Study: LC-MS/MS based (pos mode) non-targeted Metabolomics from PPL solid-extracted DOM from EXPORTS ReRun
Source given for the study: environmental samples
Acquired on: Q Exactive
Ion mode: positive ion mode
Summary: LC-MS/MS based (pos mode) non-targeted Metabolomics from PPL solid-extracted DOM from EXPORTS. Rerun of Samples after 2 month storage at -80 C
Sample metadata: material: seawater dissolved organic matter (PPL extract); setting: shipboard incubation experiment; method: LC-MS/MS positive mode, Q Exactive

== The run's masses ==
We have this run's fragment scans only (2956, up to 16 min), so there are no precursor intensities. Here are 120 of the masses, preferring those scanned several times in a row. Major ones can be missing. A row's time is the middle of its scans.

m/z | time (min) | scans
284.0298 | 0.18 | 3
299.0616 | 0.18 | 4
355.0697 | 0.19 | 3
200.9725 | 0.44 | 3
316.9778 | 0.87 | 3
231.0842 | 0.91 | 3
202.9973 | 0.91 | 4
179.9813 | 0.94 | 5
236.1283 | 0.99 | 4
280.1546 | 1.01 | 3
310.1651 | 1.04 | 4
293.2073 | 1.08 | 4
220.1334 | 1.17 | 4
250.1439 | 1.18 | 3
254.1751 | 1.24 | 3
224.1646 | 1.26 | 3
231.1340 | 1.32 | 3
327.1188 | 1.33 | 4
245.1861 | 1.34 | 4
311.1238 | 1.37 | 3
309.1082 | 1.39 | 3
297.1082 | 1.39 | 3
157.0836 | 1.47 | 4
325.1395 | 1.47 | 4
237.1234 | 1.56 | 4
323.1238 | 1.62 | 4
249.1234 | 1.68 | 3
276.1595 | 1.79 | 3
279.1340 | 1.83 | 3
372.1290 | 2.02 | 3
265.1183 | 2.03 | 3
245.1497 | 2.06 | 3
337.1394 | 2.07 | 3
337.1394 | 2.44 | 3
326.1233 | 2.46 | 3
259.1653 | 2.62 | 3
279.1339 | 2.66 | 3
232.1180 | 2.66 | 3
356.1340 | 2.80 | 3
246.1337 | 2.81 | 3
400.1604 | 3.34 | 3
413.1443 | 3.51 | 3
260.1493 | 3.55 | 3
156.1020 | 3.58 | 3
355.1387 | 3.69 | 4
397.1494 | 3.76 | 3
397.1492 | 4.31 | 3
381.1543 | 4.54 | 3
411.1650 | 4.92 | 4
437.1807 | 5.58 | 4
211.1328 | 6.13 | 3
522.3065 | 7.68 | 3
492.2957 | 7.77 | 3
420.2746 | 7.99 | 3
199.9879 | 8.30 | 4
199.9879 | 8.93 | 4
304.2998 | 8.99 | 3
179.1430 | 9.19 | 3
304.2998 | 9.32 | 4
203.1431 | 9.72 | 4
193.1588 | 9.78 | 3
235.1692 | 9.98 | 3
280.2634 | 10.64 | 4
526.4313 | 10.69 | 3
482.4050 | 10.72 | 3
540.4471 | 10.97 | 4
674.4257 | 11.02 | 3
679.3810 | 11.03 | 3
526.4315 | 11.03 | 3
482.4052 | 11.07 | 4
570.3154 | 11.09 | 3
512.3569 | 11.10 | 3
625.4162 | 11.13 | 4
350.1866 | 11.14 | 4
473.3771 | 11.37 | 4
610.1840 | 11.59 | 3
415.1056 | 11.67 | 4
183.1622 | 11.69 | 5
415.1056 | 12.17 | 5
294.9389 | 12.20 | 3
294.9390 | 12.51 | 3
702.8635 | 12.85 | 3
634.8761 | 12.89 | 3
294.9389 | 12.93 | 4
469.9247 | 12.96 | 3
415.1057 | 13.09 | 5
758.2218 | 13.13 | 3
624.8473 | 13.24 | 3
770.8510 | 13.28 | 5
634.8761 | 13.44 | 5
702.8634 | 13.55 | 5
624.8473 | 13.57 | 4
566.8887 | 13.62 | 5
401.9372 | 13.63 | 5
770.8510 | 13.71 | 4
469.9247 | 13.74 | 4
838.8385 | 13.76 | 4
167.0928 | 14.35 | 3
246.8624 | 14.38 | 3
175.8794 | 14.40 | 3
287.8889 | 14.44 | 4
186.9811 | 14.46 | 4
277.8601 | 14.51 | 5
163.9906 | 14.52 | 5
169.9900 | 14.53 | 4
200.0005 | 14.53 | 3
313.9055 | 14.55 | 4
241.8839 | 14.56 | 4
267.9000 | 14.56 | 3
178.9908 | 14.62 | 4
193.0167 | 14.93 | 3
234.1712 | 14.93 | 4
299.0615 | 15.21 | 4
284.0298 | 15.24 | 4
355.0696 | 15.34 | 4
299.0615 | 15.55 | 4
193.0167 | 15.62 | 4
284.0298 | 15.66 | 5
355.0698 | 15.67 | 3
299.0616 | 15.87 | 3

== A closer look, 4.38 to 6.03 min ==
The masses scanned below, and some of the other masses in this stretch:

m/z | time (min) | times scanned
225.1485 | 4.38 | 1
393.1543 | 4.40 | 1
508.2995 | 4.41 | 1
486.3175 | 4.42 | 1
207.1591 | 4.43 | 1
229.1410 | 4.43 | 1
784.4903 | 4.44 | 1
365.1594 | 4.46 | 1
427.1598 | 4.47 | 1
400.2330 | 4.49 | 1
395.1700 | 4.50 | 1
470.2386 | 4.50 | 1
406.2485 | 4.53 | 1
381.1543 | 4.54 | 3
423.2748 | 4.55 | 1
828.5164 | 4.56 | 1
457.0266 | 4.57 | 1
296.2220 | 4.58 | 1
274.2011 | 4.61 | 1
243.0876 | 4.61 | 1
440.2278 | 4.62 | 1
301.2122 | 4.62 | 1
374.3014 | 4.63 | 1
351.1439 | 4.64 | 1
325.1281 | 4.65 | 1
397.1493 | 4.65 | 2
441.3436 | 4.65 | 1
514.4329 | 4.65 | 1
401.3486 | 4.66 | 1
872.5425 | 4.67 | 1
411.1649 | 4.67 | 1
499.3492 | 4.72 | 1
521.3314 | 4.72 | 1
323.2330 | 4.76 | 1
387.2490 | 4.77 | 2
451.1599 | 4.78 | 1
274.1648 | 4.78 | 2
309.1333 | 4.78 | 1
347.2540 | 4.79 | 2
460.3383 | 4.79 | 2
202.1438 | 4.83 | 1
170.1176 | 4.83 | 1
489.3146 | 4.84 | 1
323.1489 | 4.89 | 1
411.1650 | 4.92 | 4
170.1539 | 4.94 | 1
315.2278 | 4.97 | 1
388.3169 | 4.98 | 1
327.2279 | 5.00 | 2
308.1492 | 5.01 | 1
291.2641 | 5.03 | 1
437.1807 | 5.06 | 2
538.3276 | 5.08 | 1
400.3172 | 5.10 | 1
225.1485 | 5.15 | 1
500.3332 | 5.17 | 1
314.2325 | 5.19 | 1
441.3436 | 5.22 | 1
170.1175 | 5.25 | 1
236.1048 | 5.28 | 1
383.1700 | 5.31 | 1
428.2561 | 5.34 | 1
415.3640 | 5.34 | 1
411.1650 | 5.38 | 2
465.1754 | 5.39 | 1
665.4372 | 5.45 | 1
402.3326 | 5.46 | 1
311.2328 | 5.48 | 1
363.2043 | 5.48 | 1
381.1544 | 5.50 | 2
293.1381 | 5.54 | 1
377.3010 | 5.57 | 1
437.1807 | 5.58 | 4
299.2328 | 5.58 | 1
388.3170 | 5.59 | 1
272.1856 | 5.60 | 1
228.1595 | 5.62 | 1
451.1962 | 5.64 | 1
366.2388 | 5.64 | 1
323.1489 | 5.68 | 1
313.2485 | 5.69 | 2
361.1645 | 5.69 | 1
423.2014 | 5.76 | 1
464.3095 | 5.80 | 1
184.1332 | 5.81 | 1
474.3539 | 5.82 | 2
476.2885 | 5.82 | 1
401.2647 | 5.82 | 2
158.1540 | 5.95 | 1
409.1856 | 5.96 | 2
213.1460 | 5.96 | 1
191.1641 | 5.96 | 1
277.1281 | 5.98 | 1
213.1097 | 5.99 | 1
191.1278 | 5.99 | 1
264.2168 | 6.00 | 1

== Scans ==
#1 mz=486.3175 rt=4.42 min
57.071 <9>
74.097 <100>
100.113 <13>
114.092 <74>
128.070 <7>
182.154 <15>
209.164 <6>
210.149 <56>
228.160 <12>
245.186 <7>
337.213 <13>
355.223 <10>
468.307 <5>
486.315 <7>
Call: Tentatively O=C(O)CCCCCNC(=O)CCCCCNC(=O)CCCCCNC(=O)CCCCC(=O)O (C24H43N3O7, [M+H]+).
Assigned peaks: 57.071 C4H9+ | 74.097 C4H12N+ | 100.113 C6H14N+ | 114.092 C6H12NO+ | 128.070 C6H10NO2+ | 182.154 C11H20NO+ | 209.164 C12H21N2O+ | 210.149 C12H20NO2+ | 228.160 C12H22NO3+ | 245.186 C12H25N2O3+ | 337.213 C18H29N2O4+ | 355.223 C18H31N2O5+ | 468.307 C24H42N3O6+ | 486.315 precursor
Ranked candidates for C24H43N3O7 [M+H]+: O=C(O)CCCCCNC(=O)CCCCCNC(=O)CCCCCNC(=O)CCCCC(=O)O (0.52) | O=C(O)CCCCCNC(=O)CCCCC(=O)NCCCCCCNC(=O)CCCCC(=O)O (in silico) (0.03) | not listed (0.45)

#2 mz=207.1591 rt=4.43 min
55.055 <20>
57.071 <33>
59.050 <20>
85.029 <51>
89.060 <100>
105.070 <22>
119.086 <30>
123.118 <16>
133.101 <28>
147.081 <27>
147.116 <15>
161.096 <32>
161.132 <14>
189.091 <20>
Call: Likely Triethylene glycol monobutyl ether, CCCCOCCOCCOCCO or a close isomer (C10H22O4, [M+H]+).
Assigned peaks: 55.055 C4H7+ | 57.071 C4H9+ | 59.050 C3H7O+ | 85.029 C4H5O2+ | 89.060 C4H9O2+ | 105.070 C8H9+ | 119.086 C9H11+ | 123.118 C9H15+
Ranked candidates for C10H22O4 [M+H]+: Triethylene glycol monobutyl ether, CCCCOCCOCCOCCO (0.50) | not listed (0.50)

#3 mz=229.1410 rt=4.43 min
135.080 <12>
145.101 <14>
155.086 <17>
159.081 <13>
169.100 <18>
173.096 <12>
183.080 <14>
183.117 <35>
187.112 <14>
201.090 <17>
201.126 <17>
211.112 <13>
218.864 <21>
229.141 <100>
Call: Appears at about the same time as scan 2, and the two masses fit one molecule, C10H22O4, as [M+H]+ there and [M+Na]+ here. So this ion is probably C10H22NaO4+.

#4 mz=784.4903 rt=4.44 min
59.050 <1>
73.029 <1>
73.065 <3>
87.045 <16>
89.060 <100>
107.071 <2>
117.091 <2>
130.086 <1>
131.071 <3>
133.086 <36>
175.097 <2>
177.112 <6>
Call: [M+NH4]+ of C34H70O18, probably HO-PEG17-OH, OCCOCCOCCOCCOCCOCCOCCOCCOCCOCCOCCOCCOCCOCCOCCOCCOCCO.
Assigned peaks: 87.045 C4H7O2+ | 89.060 C4H9O2+ (*CCOCCO) | 133.086 C6H13O3+ (*CCOCCOCCO) | 177.112 C8H17O4+ (*CCOCCOCCOCCO)
Ranked candidates for C34H70O18 [M+NH4]+: HO-PEG17-OH, OCCOCCOCCOCCOCCOCCOCCOCCOCCOCCOCCOCCOCCOCCOCCOCCOCCO (0.87) | not listed (0.13)

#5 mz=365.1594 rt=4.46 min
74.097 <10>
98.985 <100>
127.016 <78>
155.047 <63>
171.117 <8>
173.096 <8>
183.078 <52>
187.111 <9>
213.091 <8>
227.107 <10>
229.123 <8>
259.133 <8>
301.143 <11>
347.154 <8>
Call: Ion formula C19H25O7+; adduct and structure open. A better scan would help confirm this. Much of the strong signal is not assigned to this ion.

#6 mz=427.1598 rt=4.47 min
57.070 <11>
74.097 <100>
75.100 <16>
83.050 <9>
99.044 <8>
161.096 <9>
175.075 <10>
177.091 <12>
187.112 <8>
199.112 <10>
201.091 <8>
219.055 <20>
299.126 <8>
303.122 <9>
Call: Ion formula C20H27O10+; adduct and structure open. A better scan would help confirm this. Much of the strong signal is not assigned to this ion.

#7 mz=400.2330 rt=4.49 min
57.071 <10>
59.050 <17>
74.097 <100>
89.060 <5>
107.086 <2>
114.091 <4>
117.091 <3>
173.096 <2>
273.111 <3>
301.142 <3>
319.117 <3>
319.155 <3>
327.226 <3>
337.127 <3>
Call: Tentative composition C20H34NO7+. A better scan would help confirm this.
Assigned peaks: 57.071 C4H9+ | 59.050 C3H7O+ | 89.060 C4H9O2+

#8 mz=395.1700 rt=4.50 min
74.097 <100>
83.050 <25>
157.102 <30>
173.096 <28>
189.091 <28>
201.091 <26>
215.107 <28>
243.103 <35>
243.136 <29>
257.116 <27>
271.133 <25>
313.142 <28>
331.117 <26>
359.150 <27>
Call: Likely formula C20H26O8 ([M+H]+, ion C20H27O8+).
Assigned peaks: 83.050 C5H7O+ | 157.102 C12H13+ | 173.096 C12H13O+ | 189.091 C12H13O2+ | 201.091 C13H13O2+ | 215.107 C14H15O2+ | 243.103 C15H15O3+ | 359.150 C20H23O6+

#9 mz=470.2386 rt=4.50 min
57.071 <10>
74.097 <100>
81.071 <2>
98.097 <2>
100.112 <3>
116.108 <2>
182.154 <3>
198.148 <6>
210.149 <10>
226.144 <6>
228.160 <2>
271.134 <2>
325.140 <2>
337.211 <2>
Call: Low-mass fragments fit 74.097 C4H12N+, 57.071 C4H9+. No confident formula. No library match.

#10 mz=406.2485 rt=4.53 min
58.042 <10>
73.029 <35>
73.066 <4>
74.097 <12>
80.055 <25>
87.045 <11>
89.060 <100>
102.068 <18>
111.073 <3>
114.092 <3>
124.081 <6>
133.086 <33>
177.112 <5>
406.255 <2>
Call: Low-mass fragments fit 133.086 C6H13O3+, 89.060 C4H9O2+, 87.045 C4H7O2+, 74.097 C4H12N+, 73.029 C3H5O2+. No confident formula. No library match.

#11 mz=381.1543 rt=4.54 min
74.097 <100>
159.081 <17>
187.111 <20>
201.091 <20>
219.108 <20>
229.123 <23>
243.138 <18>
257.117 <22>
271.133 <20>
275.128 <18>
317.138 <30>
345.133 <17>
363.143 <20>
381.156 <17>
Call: Likely formula C19H24O8 ([M+H]+, ion C19H25O8+).
Assigned peaks: 159.081 C11H11O+ | 187.111 C13H15O+ | 201.091 C13H13O2+ | 229.123 C15H17O2+ | 243.138 C16H19O2+ | 271.133 C17H19O3+ | 275.128 C16H19O4+ | 381.156 precursor

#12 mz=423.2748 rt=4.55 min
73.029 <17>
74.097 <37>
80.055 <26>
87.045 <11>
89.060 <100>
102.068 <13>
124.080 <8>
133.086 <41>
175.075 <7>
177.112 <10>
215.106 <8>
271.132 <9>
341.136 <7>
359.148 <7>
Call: Low-mass fragments fit 133.086 C6H13O3+, 89.060 C4H9O2+, 87.045 C4H7O2+, 74.097 C4H12N+, 73.029 C3H5O2+. No confident formula. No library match.

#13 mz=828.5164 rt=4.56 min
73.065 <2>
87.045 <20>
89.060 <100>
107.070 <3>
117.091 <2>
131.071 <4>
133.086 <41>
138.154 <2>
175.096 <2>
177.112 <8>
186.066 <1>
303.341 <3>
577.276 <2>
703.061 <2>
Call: Tentatively OCCOCCOCCOCCOCCOCCOCCOCCOCCOCCOCCOCCOCCOCCOCCOCCOCCOCCO (C36H74O19, [M+NH4]+).
Assigned peaks: 87.045 C4H7O2+ | 89.060 C4H9O2+ | 131.071 C6H11O3+ | 133.086 C6H13O3+ | 177.112 C8H17O4+
Ranked candidates for C36H74O19 [M+NH4]+: OCCOCCOCCOCCOCCOCCOCCOCCOCCOCCOCCOCCOCCOCCOCCOCCOCCOCCO (0.70) | not listed (0.30)

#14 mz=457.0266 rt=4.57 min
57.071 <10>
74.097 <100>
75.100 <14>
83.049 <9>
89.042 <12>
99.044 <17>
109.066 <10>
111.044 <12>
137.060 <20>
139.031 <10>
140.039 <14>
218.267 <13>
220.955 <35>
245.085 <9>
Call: Low-mass fragments fit 111.044 C6H7O2+, 109.066 C7H9O+, 99.044 C5H7O2+, 83.049 C5H7O+, 74.097 C4H12N+, 57.071 C4H9+. No confident formula. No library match.

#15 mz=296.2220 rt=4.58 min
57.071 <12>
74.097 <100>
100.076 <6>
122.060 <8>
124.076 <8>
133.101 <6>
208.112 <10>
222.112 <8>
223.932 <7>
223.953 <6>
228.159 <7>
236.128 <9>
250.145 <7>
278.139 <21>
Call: Tentative composition C17H30NO3+.
Assigned peaks: 57.071 C4H9+ | 74.097 C4H12N+ | 100.076 C5H10NO+ | 122.060 C7H8NO+ | 124.076 C7H10NO+ | 133.101 C10H13+

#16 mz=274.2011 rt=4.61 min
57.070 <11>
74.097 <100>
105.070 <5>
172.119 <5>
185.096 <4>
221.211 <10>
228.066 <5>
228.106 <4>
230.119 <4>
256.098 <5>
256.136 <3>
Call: Tentative composition C14H28NO4+. Another ion of the same compound would help confirm this.
Assigned peaks: 57.070 C4H9+ | 74.097 C4H12N+ | 105.070 C8H9+

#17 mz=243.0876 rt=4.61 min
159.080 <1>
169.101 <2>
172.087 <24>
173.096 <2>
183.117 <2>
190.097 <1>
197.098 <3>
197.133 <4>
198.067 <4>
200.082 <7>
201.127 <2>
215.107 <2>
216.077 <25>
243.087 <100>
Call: Tentatively lumichrome, Cc1cc2nc3[nH]c(=O)[nH]c(=O)c3nc2cc1C (C12H10N4O2, [M+H]+).
Assigned peaks: 172.087 C10H10N3+ | 198.067 C11H8N3O+ | 200.082 C11H10N3O+ | 216.077 C11H10N3O2+ | 243.087 precursor
Ranked candidates for C12H10N4O2 [M+H]+: lumichrome, Cc1cc2nc3[nH]c(=O)[nH]c(=O)c3nc2cc1C (0.66) | 8,9-dimethyl-1H-pyrimido[5,4-c]cinnoline-2,4-dione, Cc1cc2nnc3c(=O)[nH]c(=O)[nH]c3c2cc1C (0.07) | not listed (0.27)

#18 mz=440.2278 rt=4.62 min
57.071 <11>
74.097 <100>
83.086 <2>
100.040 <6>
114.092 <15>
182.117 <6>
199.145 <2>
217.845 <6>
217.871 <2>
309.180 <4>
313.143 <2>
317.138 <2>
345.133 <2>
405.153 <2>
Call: Low-mass fragments fit 114.092 C6H12NO+, 100.040 C4H6NO2+, 74.097 C4H12N+, 57.071 C4H9+. No confident formula. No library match.

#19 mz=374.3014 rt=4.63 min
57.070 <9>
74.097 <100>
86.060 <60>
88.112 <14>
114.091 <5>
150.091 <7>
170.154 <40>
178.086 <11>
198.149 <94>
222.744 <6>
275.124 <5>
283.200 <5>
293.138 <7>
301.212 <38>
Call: Low-mass fragments fit 170.154 C10H20NO+, 114.091 C6H12NO+, 88.112 C5H14N+, 86.060 C4H8NO+, 74.097 C4H12N+, 57.070 C4H9+. Candidate ion formulas, none certain: C19H40N3O4+ 0.15. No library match.

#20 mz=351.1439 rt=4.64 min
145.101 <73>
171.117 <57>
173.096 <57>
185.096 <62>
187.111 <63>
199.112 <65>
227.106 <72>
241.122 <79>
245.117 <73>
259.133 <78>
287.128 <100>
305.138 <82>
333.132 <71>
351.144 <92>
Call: Likely formula C18H22O7 ([M+H]+, ion C18H23O7+).
Assigned peaks: 145.101 C11H13+ | 171.117 C13H15+ | 173.096 C12H13O+ | 185.096 C13H13O+ | 187.111 C13H15O+ | 199.112 C14H15O+ | 241.122 C16H17O2+ | 245.117 C15H17O3+ | 259.133 C16H19O3+ | 287.128 C17H19O4+ | 305.138 C17H21O5+ | 351.144 precursor

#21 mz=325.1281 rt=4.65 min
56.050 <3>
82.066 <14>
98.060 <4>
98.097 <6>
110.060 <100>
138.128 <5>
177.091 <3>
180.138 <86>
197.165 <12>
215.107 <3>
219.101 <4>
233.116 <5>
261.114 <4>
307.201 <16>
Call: Ion formula C16H21O7+; adduct and structure open. A better scan would help confirm this. Much of the strong signal is not assigned to this ion.

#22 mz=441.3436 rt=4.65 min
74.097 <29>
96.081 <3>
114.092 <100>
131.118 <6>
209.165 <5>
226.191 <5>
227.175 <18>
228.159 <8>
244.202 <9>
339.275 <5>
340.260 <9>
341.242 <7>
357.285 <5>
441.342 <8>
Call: Tentative composition C23H45N4O4+.
Assigned peaks: 74.097 C4H12N+ | 114.092 C6H12NO+ | 131.118 C6H15N2O+ | 209.165 C12H21N2O+ | 228.159 C12H22NO3+ | 244.202 C12H26N3O2+ | 340.260 C18H34N3O3+ | 441.342 precursor

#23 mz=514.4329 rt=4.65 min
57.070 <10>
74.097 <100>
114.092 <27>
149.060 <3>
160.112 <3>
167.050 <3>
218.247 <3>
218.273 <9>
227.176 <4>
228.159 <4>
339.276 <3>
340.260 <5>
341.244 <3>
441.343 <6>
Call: Low-mass fragments fit 114.092 C6H12NO+, 74.097 C4H12N+, 57.070 C4H9+. No confident formula. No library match.

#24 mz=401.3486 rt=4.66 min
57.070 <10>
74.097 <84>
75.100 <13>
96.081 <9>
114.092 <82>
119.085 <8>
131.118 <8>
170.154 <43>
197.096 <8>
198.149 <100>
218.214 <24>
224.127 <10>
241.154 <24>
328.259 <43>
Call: Low-mass fragments fit 119.085 C9H11+, 114.092 C6H12NO+, 96.081 C6H10N+, 74.097 C4H12N+, 57.070 C4H9+. Candidate ion formulas, none certain: C21H45N4O3+ 0.15. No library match.

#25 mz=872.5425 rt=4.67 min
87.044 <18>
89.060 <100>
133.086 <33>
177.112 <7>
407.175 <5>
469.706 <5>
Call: [M+NH4]+ of C38H78O20, probably OCCOCCOCCOCCOCCOCCOCCOCCOCCOCCOCCOCCOCCOCCOCCOCCOCCOCCOCCO. Likely class: Organooxygen compounds.
Assigned peaks: 87.044 C4H7O2+ | 89.060 C4H9O2+ (*CCOCCO) | 133.086 C6H13O3+ (*CCOCCOCCO) | 177.112 C8H17O4+ (*CCOCCOCCOCCO)
Ranked candidates for C38H78O20 [M+NH4]+: OCCOCCOCCOCCOCCOCCOCCOCCOCCOCCOCCOCCOCCOCCOCCOCCOCCOCCOCCO (0.73) | not listed (0.27)

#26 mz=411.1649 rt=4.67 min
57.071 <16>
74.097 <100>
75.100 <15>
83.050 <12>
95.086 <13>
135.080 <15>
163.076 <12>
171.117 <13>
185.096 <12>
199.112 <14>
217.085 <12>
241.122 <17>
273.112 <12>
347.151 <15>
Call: Likely formula C20H26O9 ([M+H]+, ion C20H27O9+).
Assigned peaks: 57.071 C4H9+ | 83.050 C5H7O+ | 95.086 C7H11+ | 135.080 C9H11O+ | 163.076 C10H11O2+ | 171.117 C13H15+ | 185.096 C13H13O+ | 199.112 C14H15O+ | 347.151 C19H23O6+

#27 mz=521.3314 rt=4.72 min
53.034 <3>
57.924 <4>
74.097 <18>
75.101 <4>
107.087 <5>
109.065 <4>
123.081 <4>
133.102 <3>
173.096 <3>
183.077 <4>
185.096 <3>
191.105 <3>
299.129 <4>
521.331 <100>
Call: Likely formula C25H46N4O6 ([M+Na]+, ion C25H46N4NaO6+). Another ion of the same compound would help confirm this.
Assigned peaks: 74.097 C4H12N+ | 107.087 C8H11+ | 109.065 C7H9O+ | 123.081 C8H11O+ | 133.102 C10H13+ | 173.096 C12H13O+ | 183.077 C8H11N2O3+ | 185.096 C13H13O+ | 191.105 C10H16NaO2+ | 521.331 precursor

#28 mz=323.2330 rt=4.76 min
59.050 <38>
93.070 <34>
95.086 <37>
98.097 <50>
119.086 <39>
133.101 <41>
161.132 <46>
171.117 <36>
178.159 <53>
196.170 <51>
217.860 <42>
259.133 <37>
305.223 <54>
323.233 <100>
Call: Tentative composition C18H31N2O3+.
Assigned peaks: 59.050 C3H7O+ | 93.070 C7H9+ | 95.086 C7H11+ | 98.097 C6H12N+ | 119.086 C9H11+ | 133.101 C10H13+ | 161.132 C12H17+ | 171.117 C13H15+ | 178.159 C12H20N+ | 196.170 C12H22NO+ | 305.223 C18H29N2O2+ | 323.233 precursor

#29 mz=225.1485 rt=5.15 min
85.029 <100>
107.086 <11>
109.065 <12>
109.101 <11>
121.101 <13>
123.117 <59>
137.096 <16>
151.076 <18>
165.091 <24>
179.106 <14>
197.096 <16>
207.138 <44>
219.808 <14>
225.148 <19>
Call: Likely formula C13H20O3 ([M+H]+, ion C13H21O3+).
Assigned peaks: 85.029 C4H5O2+ | 107.086 C8H11+ | 109.065 C7H9O+ | 109.101 C8H13+ | 121.101 C9H13+ | 123.117 C9H15+ | 137.096 C9H13O+ | 151.076 C9H11O2+ | 165.091 C10H13O2+ | 225.148 precursor

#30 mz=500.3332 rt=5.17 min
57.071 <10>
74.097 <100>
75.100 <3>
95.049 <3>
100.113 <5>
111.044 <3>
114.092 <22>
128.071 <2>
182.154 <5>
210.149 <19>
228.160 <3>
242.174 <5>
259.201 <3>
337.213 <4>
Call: Likely formula C25H45N3O7 ([M+H]+, ion C25H46N3O7+). A better scan would help confirm this.
Assigned peaks: 57.071 C4H9+ | 74.097 C4H12N+ | 100.113 C6H14N+ | 114.092 C6H12NO+ | 182.154 C11H20NO+ | 210.149 C12H20NO2+
Ranked candidates for C25H45N3O7 [M+H]+: COC(=O)CCCCC(=O)NCCCCCC(=O)NCCCCCC(=O)NCCCCCC(=O)O (in silico) (0.11) | not listed (0.89)

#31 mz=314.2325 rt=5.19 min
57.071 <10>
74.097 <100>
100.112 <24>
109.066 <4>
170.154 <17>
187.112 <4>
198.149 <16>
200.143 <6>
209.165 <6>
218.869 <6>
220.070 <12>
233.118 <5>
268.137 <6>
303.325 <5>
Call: Tentative composition C17H32NO4+.
Assigned peaks: 57.071 C4H9+ | 74.097 C4H12N+ | 100.112 C6H14N+ | 109.066 C7H9O+ | 170.154 C10H20NO+ | 198.149 C11H20NO2+

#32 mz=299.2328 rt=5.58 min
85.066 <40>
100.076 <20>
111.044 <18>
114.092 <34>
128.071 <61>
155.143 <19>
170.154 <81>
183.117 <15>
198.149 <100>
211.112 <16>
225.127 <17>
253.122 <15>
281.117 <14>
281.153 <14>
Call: Ion formula C16H31N2O3+; adduct and structure open.
Assigned peaks: 85.066 C5H9O+ | 100.076 C5H10NO+ | 111.044 C6H7O2+ | 114.092 C6H12NO+ | 128.071 C6H10NO2+ | 155.143 C10H19O+ | 170.154 C10H20NO+ | 198.149 C11H20NO2+

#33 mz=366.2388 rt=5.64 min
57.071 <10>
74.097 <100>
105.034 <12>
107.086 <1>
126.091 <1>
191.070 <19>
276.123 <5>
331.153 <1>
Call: Tentative composition C19H32N3O4+. Another ion of the same compound would help confirm this.
Assigned peaks: 57.071 C4H9+ | 74.097 C4H12N+ | 105.034 C7H5O+ | 191.070 C11H11O3+

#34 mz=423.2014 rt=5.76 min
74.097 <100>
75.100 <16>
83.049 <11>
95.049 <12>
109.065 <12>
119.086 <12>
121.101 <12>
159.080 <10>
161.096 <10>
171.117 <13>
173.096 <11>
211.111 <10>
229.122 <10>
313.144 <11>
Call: Tentative composition C22H31O8+.

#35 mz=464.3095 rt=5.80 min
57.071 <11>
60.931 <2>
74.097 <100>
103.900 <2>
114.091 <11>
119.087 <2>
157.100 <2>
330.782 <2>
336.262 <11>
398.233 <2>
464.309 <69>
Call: Likely formula C23H43N3O5 ([M+Na]+, ion C23H43N3NaO5+). Another ion of the same compound would help confirm this.
Assigned peaks: 57.071 C4H9+ | 74.097 C4H12N+ | 114.091 C6H12NO+ | 336.262 C17H35N3NaO2+ | 464.309 precursor

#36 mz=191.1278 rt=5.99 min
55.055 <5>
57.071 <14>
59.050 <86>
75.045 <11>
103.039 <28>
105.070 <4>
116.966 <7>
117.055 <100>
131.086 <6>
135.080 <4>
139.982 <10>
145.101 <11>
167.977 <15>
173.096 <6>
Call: Likely formula C9H18O4 ([M+H]+, ion C9H19O4+).
Assigned peaks: 55.055 C4H7+ | 57.071 C4H9+ | 59.050 C3H7O+ | 75.045 C3H7O2+ | 103.039 C4H7O3+ | 105.070 C8H9+ | 117.055 C5H9O3+

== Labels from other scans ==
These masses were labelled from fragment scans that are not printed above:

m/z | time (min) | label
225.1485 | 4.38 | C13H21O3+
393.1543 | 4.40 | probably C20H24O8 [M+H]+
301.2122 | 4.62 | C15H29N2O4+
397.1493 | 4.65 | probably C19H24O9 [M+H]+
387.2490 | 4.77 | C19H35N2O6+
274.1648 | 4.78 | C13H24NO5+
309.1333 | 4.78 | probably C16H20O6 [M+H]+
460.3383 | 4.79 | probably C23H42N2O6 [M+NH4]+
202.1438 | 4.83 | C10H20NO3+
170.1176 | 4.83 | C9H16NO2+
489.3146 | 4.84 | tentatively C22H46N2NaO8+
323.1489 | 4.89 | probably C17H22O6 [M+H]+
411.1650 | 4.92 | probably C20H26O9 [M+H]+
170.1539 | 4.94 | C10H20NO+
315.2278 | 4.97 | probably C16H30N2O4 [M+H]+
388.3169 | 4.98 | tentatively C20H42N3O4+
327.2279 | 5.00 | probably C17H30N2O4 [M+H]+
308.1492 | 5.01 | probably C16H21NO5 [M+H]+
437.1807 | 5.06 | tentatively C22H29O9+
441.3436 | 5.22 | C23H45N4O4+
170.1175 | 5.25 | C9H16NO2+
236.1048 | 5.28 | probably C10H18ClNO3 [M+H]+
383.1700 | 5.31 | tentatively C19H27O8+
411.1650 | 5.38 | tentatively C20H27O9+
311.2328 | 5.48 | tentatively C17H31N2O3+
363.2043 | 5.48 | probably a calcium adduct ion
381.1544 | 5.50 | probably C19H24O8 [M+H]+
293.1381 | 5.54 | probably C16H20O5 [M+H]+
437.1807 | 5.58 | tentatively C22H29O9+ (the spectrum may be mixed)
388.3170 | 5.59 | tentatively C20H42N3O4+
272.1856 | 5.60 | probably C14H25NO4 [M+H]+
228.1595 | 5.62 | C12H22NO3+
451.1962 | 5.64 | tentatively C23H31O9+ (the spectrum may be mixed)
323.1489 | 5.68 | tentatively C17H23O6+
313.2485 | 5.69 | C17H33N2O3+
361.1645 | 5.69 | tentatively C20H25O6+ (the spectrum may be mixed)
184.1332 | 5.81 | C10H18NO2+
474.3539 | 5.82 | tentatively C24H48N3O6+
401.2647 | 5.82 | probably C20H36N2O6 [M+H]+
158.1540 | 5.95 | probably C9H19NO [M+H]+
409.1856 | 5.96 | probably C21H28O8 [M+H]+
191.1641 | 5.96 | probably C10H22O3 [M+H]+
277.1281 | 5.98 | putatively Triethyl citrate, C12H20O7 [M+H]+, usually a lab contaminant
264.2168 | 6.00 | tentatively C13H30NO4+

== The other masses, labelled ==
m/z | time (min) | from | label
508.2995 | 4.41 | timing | probably [M+Na]+ of the molecule that gives 486.3175 (C24H43N3O7), usually a lab contaminant
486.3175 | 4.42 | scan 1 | tentatively O=C(O)CCCCCNC(=O)CCCCCNC(=O)CCCCCNC(=O)CCCCC(=O)O, C24H43N3O7 [M+H]+, usually a lab contaminant
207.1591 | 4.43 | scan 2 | likely Triethylene glycol monobutyl ether or an isomer, C10H22O4 [M+H]+, usually a lab contaminant
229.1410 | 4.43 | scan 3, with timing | probably [M+Na]+ of the molecule that gives 207.1591 (likely Triethylene glycol monobutyl ether or an isomer), usually a lab contaminant
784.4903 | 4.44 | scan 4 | likely HO-PEG17-OH, C34H70O18 [M+NH4]+, usually a lab contaminant
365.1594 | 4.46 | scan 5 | probably C19H25O7+ (the spectrum may be mixed)
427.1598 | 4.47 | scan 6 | probably C20H27O10+ (the spectrum may be mixed)
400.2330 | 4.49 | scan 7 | tentatively C20H34NO7+
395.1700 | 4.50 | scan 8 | probably C20H26O8 [M+H]+
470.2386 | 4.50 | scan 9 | unassigned
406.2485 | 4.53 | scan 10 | unassigned
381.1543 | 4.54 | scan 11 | probably C19H24O8 [M+H]+
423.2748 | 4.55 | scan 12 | unassigned
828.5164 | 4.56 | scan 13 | tentatively OCCOCCOCCOCCOCCOCCOCCOCCOCCOCCOCCOCCOCCOCCOCCOCCOCCOCCO, C36H74O19 [M+NH4]+, usually a lab contaminant
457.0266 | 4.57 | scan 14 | unassigned
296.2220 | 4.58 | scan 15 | tentatively C17H30NO3+
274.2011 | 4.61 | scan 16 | tentatively C14H28NO4+
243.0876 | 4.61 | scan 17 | tentatively lumichrome, C12H10N4O2 [M+H]+
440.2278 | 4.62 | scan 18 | unassigned
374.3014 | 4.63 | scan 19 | unassigned
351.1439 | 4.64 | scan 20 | probably C18H22O7 [M+H]+
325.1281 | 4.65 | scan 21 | probably C16H21O7+ (the spectrum may be mixed)
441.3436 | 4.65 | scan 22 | tentatively C23H45N4O4+
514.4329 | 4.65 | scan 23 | unassigned
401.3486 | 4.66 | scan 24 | unassigned
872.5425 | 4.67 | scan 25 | likely OCCOCCOCCOCCOCCOCCOCCOCCOCCOCCOCCOCCOCCOCCOCCOCCOCCOCCOCCO, C38H78O20 [M+NH4]+, usually a lab contaminant
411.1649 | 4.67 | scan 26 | probably C20H26O9 [M+H]+
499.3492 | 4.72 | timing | probably [M+H]+ of the molecule that gives 521.3314 (C25H46N4O6)
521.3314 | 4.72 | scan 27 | probably C25H46N4O6 [M+Na]+
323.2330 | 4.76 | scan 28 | tentatively C18H31N2O3+
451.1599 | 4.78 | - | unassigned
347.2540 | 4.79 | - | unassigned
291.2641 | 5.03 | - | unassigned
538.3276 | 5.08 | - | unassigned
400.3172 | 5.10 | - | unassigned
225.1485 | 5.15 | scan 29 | probably C13H20O3 [M+H]+
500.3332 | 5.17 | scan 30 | probably C25H45N3O7 [M+H]+
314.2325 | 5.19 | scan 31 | tentatively C17H32NO4+
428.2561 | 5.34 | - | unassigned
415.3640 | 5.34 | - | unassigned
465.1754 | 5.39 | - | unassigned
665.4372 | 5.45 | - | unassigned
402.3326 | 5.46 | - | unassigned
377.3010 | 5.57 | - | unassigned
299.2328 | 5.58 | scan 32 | C16H31N2O3+
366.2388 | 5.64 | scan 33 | tentatively C19H32N3O4+
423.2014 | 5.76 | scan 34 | tentatively C22H31O8+
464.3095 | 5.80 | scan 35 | probably C23H43N3O5 [M+Na]+
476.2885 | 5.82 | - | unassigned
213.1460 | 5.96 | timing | probably [M+Na]+ of the molecule that gives 191.1641 (C10H22O3)
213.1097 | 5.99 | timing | probably [M+Na]+ of the molecule that gives 191.1278 (C9H18O4)
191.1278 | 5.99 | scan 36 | probably C9H18O4 [M+H]+

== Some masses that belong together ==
- At 4.42 min, 2 masses probably come from one molecule, tentatively O=C(O)CCCCCNC(=O)CCCCCNC(=O)CCCCCNC(=O)CCCCC(=O)O (C24H43N3O7), usually a lab contaminant: 486.3175 [M+H]+ and 508.2995 [M+Na]+.
- At 4.43 min, 2 masses probably come from one molecule, likely Triethylene glycol monobutyl ether or an isomer (C10H22O4), usually a lab contaminant: 207.1591 [M+H]+ and 229.1410 [M+Na]+.
- At 4.72 min, 2 masses probably come from one molecule, C25H46N4O6: 521.3314 [M+Na]+ and 499.3492 [M+H]+.
- At 5.96 min, 2 masses probably come from one molecule, C10H22O3: 191.1641 [M+H]+ and 213.1460 [M+Na]+.
- At 5.99 min, 2 masses probably come from one molecule, C9H18O4: 191.1278 [M+H]+ and 213.1097 [M+Na]+.